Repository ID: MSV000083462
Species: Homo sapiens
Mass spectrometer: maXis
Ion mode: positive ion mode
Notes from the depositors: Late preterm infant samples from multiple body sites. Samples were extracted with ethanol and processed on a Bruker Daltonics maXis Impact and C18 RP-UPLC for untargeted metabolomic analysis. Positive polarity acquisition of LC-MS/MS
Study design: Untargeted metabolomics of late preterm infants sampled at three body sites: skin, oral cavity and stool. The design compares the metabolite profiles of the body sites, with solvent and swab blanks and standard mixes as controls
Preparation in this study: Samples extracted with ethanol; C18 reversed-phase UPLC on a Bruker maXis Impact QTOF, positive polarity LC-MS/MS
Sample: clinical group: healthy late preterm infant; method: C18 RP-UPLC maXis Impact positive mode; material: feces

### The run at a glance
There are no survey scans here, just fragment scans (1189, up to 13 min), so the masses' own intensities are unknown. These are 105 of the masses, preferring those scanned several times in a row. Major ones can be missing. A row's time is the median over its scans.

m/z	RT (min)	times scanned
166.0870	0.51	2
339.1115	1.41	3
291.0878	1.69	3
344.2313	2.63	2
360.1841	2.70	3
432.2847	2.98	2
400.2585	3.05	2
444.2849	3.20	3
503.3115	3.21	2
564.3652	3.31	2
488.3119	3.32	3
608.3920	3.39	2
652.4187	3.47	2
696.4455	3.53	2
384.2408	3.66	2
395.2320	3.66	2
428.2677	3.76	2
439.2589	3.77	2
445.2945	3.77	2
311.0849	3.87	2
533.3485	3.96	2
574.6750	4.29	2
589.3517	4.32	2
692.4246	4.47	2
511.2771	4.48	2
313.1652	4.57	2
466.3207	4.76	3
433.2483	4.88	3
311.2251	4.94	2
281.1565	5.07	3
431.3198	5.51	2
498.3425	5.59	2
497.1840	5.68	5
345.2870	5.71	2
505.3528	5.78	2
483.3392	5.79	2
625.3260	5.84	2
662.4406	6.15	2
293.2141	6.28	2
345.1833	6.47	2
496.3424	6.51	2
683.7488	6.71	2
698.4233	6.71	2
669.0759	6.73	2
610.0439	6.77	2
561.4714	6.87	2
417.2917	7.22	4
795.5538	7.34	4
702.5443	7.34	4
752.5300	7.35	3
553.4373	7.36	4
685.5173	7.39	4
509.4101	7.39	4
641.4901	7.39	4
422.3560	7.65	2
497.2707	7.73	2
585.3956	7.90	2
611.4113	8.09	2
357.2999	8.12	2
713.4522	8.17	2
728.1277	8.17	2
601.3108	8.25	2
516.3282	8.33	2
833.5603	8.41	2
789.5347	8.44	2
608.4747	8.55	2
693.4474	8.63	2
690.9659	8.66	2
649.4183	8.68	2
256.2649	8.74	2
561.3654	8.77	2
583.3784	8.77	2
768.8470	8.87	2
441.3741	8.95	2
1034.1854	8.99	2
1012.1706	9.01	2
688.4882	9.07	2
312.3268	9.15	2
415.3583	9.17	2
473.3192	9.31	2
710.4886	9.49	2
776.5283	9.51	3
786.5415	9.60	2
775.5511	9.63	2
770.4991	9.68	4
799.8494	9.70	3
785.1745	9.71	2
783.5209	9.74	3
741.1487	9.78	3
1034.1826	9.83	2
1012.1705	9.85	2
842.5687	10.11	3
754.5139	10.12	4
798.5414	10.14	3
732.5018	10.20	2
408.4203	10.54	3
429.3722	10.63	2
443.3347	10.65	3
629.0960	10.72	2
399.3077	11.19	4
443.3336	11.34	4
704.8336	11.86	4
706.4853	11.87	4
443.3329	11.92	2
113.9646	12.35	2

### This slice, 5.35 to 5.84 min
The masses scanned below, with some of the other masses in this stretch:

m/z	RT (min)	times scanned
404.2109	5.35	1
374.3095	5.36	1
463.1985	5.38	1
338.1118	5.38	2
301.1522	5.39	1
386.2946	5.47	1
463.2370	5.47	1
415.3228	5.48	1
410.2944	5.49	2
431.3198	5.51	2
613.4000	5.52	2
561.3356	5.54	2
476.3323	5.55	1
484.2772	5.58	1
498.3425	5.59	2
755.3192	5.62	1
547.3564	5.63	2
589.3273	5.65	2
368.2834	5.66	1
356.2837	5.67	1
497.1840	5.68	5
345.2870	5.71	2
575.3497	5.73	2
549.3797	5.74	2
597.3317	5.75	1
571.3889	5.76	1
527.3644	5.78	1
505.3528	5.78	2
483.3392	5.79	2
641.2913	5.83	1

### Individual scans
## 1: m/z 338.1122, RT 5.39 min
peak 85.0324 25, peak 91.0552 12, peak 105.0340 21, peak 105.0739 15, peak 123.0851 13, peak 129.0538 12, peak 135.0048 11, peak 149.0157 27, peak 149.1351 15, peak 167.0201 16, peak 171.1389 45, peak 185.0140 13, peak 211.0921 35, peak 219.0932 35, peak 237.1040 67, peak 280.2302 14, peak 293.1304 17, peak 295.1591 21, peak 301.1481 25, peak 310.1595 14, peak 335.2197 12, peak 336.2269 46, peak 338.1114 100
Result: Ion formula probably C18H18NaO5+. The selected precursor is its M+1 isotope peak.

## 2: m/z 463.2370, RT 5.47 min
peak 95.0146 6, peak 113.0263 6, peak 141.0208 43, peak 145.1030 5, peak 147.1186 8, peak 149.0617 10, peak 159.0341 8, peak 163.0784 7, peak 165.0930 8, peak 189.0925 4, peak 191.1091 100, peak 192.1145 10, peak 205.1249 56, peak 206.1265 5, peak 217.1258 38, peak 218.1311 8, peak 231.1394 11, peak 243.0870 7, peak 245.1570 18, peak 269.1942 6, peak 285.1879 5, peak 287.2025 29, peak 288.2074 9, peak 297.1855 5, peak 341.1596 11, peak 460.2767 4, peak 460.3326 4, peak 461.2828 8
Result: The ion is C25H35O8+.
Peak formulas, by exact mass:
  95.0146 C5H3O2+
  141.0208 C6H5O4+
  145.1030 C11H13+
  147.1186 C11H15+
  149.0617 C9H9O2+
  163.0784 C10H11O2+
  165.0930 C10H13O2+
  189.0925 C12H13O2+
  191.1091 C12H15O2+
  205.1249 C13H17O2+
  217.1258 C14H17O2+
  231.1394 C15H19O2+
  243.0870 C11H15O6+
  245.1570 C16H21O2+
  269.1942 C19H25O+ (C6H10O7 lost)
  285.1879 C19H25O2+ (C6H10O6 lost)
  287.2025 C19H27O2+ (C6H8O6 lost)
  297.1855 C20H25O2+ (C5H10O6 lost)
  341.1596 C17H25O7+ (C8H10O lost)

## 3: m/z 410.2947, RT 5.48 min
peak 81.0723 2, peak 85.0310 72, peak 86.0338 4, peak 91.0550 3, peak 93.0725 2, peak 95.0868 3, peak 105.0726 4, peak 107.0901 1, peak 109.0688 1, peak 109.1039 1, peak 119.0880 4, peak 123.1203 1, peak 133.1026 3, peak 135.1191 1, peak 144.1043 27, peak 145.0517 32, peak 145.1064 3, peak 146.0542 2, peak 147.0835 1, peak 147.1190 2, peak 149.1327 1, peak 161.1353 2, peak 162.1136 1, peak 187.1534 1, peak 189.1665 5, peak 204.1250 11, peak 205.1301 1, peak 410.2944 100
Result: Tentatively the lipid CAR 16:3;O (C23H39NO5, [M+H]+).
Peak formulas, by exact mass:
  85.0310 C4H5O2+
  105.0726 C8H9+
  119.0880 C9H11+
  144.1043 C7H14NO2+
  145.0517 C6H9O4+
  189.1665 C14H21+
  204.1250 C9H18NO4+
  410.2944 C23H40NO5+ (precursor)

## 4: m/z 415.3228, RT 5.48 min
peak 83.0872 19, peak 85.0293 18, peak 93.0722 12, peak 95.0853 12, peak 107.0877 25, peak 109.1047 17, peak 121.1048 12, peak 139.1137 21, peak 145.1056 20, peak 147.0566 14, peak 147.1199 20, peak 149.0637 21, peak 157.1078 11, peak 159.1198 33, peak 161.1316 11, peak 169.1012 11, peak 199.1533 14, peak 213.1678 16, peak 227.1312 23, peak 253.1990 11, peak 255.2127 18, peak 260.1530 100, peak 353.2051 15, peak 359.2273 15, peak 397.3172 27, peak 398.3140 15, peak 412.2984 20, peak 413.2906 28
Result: The ion is C27H43O3+.

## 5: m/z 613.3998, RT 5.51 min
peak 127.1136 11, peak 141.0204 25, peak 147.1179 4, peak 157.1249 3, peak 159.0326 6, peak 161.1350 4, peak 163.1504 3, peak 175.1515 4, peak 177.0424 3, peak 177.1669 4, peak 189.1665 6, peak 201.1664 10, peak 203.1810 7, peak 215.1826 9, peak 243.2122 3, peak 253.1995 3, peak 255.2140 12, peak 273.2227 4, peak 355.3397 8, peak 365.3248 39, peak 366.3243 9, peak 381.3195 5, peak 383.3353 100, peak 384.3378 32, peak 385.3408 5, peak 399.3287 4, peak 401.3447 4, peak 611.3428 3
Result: Ion C33H57O10+, likely [M+H]+ of C33H56O10; structure open. Class: Steroids and steroid derivatives.
Peak formulas, by exact mass:
  127.1136 C8H15O+
  141.0204 C6H5O4+
  147.1179 C11H15+
  161.1350 C12H17+
  175.1515 C13H19+
  177.1669 C13H21+
  189.1665 C14H21+
  201.1664 C15H21+
  203.1810 C15H23+
  215.1826 C16H23+
  255.2140 C19H27+
  355.3397 C26H43+
  383.3353 C27H43O+

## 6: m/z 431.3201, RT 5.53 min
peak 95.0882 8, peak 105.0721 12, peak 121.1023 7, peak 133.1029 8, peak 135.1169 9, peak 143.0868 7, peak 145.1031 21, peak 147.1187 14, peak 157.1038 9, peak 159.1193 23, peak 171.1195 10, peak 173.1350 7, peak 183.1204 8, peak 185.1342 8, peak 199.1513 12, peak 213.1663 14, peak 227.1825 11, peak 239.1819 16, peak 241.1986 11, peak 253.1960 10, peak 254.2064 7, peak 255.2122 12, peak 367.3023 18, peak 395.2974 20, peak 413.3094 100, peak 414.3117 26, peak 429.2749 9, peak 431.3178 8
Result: Ion C27H43O4+, likely [M+H-2H2O]+ of C27H46O6; structure open.
Ranked candidates:
  CC(CCCC(C)(O)C(=O)O)C1CCC2C3C(O)CC4CC(O)CCC4(C)C3CC(O)C12C as [M+H-2H2O]+ (12%)
  CC(=CCCC(C)C1CCC2C3C(O)CC4CC(O)CCC4(C)C3CC(O)C12C)C(=O)O as [M+H-H2O]+ (4%)
  CC(CCC(O)C(C)C(=O)O)C1CCC2C3C(O)CC4CC(O)CCC4(C)C3CC(O)C12C as [M+H-2H2O]+ (3%)
  something else (81%)
Peak formulas, by exact mass:
  95.0882 C7H11+
  105.0721 C8H9+
  121.1023 C9H13+
  135.1169 C10H15+
  143.0868 C11H11+
  145.1031 C11H13+
  147.1187 C11H15+
  157.1038 C12H13+
  159.1193 C12H15+
  171.1195 C13H15+
  173.1350 C13H17+
  183.1204 C14H15+
  185.1342 C14H17+
  199.1513 C15H19+
  213.1663 C16H21+
  227.1825 C17H23+
  239.1819 C18H23+ (C9H20O4 lost)
  241.1986 C18H25+ (C9H18O4 lost)
  253.1960 C19H25+ (C8H18O4 lost)
  255.2122 C19H27+ (C8H16O4 lost)
  367.3023 C26H39O+ (CH2O2 + H2O lost)
  395.2974 C27H39O2+ (2 H2O lost)
  413.3094 C27H41O3+ (H2O lost)
  431.3178 C27H43O4+ (precursor)

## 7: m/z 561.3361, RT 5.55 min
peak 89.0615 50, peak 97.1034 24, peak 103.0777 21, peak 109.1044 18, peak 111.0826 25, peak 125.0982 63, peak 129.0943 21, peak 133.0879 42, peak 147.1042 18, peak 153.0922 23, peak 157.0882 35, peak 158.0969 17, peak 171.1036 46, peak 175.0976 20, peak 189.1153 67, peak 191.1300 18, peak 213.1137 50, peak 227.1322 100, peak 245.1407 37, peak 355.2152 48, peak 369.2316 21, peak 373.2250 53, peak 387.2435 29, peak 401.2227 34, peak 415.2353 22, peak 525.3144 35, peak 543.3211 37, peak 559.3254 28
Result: Ion formula probably C28H49O11+.
Peak formulas, by exact mass:
  89.0615 C4H9O2+
  97.1034 C7H13+
  103.0777 C5H11O2+
  111.0826 C7H11O+
  125.0982 C8H13O+
  147.1042 C7H15O3+
  153.0922 C9H13O2+
  157.0882 C8H13O3+
  171.1036 C9H15O3+
  175.0976 C8H15O4+
  189.1153 C9H17O4+
  191.1300 C9H19O4+
  213.1137 C11H17O4+
  227.1322 C12H19O4+
  245.1407 C12H21O5+
  355.2152 C19H31O6+
  369.2316 C20H33O6+ (C8H16O5 lost)
  373.2250 C19H33O7+ (C9H16O4 lost)
  387.2435 C20H35O7+ (C8H14O4 lost)
  401.2227 C20H33O8+ (C8H16O3 lost)
  415.2353 C21H35O8+ (C7H14O3 lost)
  525.3144 C28H45O9+ (2 H2O lost)
  543.3211 C28H47O10+ (H2O lost)

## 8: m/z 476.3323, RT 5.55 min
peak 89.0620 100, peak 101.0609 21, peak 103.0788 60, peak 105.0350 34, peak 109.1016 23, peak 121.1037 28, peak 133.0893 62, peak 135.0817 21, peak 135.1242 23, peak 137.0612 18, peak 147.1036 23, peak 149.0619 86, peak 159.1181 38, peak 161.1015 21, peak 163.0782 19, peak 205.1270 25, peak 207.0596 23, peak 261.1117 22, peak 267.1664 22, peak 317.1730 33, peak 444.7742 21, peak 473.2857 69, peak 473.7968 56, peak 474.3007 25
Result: Small ions: 121.1037 C9H13+, 89.0620 C4H9O2+. Formula: undetermined. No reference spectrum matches.

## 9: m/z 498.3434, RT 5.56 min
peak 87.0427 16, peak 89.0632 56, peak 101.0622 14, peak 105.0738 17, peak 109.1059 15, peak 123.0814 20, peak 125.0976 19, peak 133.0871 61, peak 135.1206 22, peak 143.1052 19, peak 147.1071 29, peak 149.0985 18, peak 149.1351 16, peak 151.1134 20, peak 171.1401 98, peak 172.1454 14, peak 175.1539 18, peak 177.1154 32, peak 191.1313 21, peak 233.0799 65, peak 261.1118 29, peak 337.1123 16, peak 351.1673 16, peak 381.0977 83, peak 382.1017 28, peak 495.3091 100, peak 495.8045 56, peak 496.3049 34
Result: Small ions: 149.1351 C11H17+, 101.0622 C5H9O2+. Formula: undetermined. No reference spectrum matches.

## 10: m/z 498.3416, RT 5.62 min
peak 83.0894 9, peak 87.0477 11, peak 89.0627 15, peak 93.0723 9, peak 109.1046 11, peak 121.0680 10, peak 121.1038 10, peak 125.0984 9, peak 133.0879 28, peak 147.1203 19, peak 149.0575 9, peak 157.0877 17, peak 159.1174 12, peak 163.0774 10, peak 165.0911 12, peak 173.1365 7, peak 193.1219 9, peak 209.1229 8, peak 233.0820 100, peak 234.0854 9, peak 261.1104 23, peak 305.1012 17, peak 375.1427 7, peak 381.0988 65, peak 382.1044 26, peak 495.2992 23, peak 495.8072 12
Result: Small ions: 121.1038 C9H13+, 93.0723 C7H9+. Formula: undetermined. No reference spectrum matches.

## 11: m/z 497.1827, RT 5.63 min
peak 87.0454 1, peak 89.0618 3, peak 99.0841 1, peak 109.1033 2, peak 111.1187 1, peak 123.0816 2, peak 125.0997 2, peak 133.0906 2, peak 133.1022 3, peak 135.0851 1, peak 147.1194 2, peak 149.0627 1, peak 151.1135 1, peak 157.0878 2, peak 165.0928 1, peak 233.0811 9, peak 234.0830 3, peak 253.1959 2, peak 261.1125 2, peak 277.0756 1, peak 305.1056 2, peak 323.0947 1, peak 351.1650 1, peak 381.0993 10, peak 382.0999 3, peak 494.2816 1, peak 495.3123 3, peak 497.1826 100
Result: Ion C25H30NaO9+, likely [M+Na]+ of C25H30O9; structure open. Class: Benzene and substituted derivatives. This scan alone may not settle the call.
Peak formulas, by exact mass:
  87.0454 C4H7O2+
  89.0618 C4H9O2+
  109.1033 C8H13+
  111.1187 C8H15+
  123.0816 C8H11O+
  147.1194 C11H15+
  149.0627 C9H9O2+
  151.1135 C10H15O+
  157.0878 C8H13O3+
  165.0928 C10H13O2+
  277.0756 C14H13O6+
  381.0993 C19H18NaO7+ (C6H12O2 lost)
  497.1826 C25H30NaO9+ (precursor)

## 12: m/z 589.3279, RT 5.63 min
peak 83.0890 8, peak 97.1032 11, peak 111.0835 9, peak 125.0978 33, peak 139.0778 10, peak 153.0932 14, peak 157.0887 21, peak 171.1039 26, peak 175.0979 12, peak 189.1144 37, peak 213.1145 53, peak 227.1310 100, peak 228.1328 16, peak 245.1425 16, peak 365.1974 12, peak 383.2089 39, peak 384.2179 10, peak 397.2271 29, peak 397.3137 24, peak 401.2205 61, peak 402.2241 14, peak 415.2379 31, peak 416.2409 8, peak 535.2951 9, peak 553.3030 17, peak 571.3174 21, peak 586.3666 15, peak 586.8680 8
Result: Ion formula probably C29H49O12+.
Peak formulas, by exact mass:
  97.1032 C7H13+
  125.0978 C8H13O+
  139.0778 C8H11O2+
  153.0932 C9H13O2+
  157.0887 C8H13O3+
  171.1039 C9H15O3+
  175.0979 C8H15O4+
  189.1144 C9H17O4+
  213.1145 C11H17O4+
  227.1310 C12H19O4+
  245.1425 C12H21O5+
  365.1974 C20H29O6+
  383.2089 C20H31O7+
  397.2271 C21H33O7+ (C8H16O5 lost)
  397.3137 C27H41O2+
  401.2205 C20H33O8+ (C9H16O4 lost)
  415.2379 C21H35O8+ (C8H14O4 lost)
  535.2951 C29H43O9+ (3 H2O lost)
  553.3030 C29H45O10+ (2 H2O lost)
  571.3174 C29H47O11+ (H2O lost)

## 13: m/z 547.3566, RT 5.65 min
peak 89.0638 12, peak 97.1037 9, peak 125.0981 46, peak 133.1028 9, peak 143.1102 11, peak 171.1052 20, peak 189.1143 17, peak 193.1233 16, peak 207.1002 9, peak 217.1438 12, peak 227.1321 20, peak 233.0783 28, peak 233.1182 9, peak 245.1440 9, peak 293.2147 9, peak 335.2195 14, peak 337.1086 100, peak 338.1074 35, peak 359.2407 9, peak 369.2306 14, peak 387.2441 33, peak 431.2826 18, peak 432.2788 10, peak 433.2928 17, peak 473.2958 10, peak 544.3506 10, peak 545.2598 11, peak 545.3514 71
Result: Ion formula probably C28H51O10+. This scan alone may not settle the call.

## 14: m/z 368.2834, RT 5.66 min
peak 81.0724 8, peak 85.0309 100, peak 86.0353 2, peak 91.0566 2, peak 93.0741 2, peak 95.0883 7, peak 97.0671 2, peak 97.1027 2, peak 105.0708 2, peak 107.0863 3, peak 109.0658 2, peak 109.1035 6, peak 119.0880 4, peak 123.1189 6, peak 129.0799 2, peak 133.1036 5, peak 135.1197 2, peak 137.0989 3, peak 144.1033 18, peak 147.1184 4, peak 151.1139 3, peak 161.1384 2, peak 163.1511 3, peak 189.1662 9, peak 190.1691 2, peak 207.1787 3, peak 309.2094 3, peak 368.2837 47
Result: The ion is C21H38NO4+.
Peak formulas, by exact mass:
  81.0724 C6H9+
  85.0309 C4H5O2+
  109.1035 C8H13+
  119.0880 C9H11+
  123.1189 C9H15+
  144.1033 C7H14NO2+
  147.1184 C11H15+
  189.1662 C14H21+ (C7H17NO4 lost)
  368.2837 C21H38NO4+ (precursor)

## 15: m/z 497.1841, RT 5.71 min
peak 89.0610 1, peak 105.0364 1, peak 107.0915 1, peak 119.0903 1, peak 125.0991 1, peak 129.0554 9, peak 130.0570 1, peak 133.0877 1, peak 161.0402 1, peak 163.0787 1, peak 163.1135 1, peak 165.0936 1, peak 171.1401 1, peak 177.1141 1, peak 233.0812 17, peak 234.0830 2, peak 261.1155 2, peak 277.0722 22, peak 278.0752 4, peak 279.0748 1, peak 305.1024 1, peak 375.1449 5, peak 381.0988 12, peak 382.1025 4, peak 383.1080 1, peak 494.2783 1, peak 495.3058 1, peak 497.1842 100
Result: Ion C25H30NaO9+, likely [M+Na]+ of C25H30O9; structure open. Class: Benzene and substituted derivatives.
Peak formulas, by exact mass:
  89.0610 C4H9O2+
  129.0554 C6H9O3+
  163.0787 C10H11O2+
  261.1155 C15H17O4+
  381.0988 C19H18NaO7+ (C6H12O2 lost)
  497.1842 C25H30NaO9+ (precursor)

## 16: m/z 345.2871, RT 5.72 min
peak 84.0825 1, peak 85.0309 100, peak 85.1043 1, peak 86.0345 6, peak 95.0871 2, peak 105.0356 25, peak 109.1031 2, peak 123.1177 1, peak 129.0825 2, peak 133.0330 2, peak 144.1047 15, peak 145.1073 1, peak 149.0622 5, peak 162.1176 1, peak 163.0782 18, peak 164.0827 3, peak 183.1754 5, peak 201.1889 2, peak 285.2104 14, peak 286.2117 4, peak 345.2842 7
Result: Small ions: 85.0309 C4H5O2+. Tentative formulas, best first: C17H37N4O3+, score 0.13. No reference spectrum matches.

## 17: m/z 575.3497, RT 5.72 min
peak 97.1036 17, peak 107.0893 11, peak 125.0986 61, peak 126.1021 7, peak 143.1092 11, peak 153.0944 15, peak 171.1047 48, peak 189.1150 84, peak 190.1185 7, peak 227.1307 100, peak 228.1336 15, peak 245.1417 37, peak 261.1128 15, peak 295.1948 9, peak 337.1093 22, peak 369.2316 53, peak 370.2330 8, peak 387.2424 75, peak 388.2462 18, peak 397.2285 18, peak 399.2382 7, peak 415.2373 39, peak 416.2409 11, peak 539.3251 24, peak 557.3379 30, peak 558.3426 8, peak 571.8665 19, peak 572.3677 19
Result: Ion formula probably C29H51O11+.
Peak formulas, by exact mass:
  97.1036 C7H13+
  125.0986 C8H13O+
  143.1092 C8H15O2+
  171.1047 C9H15O3+
  189.1150 C9H17O4+
  227.1307 C12H19O4+
  245.1417 C12H21O5+
  261.1128 C15H17O4+
  295.1948 C17H27O4+
  369.2316 C20H33O6+
  387.2424 C20H35O7+ (C9H16O4 lost)
  397.2285 C21H33O7+ (C8H18O4 lost)
  399.2382 C21H35O7+ (C8H16O4 lost)
  415.2373 C21H35O8+ (C8H16O3 lost)
  539.3251 C29H47O9+ (2 H2O lost)
  557.3379 C29H49O10+ (H2O lost)

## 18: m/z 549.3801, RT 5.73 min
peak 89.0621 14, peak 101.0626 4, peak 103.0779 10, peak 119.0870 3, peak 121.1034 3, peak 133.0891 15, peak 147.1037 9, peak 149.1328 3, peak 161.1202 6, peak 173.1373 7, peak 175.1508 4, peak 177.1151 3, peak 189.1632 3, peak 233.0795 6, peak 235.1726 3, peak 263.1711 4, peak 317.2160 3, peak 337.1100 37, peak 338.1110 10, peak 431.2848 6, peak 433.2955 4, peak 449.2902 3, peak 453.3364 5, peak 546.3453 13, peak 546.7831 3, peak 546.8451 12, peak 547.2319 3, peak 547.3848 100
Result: Small ions: 103.0779 C5H11O2+, 89.0621 C4H9O2+. Formula: undetermined. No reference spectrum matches.

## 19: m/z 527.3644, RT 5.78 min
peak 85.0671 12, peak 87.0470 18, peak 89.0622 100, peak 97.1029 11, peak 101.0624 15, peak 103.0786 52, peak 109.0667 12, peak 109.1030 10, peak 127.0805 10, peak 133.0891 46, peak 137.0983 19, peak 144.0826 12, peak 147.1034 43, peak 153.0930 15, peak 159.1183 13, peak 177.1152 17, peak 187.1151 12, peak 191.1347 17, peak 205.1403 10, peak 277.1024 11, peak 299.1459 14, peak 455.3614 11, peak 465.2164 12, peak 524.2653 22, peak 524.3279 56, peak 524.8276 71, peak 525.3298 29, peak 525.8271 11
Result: Small ions: 109.1030 C8H13+, 101.0624 C5H9O2+, 97.1029 C7H13+, 89.0622 C4H9O2+, 85.0671 C5H9O+. Formula: undetermined. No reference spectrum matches.

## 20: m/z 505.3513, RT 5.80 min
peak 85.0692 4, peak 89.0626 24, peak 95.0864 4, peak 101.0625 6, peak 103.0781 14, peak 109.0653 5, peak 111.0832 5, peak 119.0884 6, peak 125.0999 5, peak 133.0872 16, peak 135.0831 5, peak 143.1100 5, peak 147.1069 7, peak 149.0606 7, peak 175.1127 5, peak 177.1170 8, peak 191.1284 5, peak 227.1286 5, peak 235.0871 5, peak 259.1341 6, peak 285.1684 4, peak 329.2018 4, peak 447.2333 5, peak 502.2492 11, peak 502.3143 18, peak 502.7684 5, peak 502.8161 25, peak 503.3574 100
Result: Small ions: 111.0832 C7H11O+, 103.0781 C5H11O2+. Formula: undetermined. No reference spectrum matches.

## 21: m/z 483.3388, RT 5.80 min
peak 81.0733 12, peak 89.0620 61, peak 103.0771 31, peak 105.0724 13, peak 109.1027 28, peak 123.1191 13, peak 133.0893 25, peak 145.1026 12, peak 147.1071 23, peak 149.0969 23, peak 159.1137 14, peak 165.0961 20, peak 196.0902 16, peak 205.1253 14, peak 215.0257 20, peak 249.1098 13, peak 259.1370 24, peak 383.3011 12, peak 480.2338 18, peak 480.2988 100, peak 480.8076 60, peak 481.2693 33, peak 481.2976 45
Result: Small ions: 123.1191 C9H15+, 109.1027 C8H13+, 89.0620 C4H9O2+. Formula: undetermined. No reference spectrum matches.

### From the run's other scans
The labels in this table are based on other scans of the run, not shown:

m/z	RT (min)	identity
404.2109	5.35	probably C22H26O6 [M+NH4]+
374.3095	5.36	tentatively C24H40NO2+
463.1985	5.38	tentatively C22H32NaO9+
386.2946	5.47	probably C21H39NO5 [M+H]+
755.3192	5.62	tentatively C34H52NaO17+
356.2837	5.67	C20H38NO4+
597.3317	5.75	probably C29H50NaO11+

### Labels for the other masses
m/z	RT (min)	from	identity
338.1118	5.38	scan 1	perhaps an isotope peak of C18H18NaO5+
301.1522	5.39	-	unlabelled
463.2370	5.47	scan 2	C25H35O8+
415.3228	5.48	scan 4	probably C27H43O3+
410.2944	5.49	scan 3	tentatively CAR 16:3;O, C23H39NO5 [M+H]+
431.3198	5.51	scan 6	probably C27H46O6 [M+H-2H2O]+
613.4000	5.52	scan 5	probably C33H56O10 [M+H]+
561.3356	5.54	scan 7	tentatively C28H49O11+
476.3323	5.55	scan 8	unlabelled
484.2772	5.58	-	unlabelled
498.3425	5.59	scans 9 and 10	unlabelled
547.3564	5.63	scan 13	tentatively C28H51O10+
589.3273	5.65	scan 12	tentatively C29H49O12+
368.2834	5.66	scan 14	C21H38NO4+
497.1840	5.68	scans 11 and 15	probably C25H30O9 [M+Na]+
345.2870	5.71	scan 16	unlabelled
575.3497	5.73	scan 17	tentatively C29H51O11+
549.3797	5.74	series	probably an ethoxylated polymer, in a series with steps of C2H4O
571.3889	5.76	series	probably an ethoxylated polymer, in a series with steps of C2H4O
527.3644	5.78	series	probably an ethoxylated polymer, in a series with steps of C2H4O
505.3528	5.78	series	probably an ethoxylated polymer, in a series with steps of C2H4O
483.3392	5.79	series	probably an ethoxylated polymer, in a series with steps of C2H4O
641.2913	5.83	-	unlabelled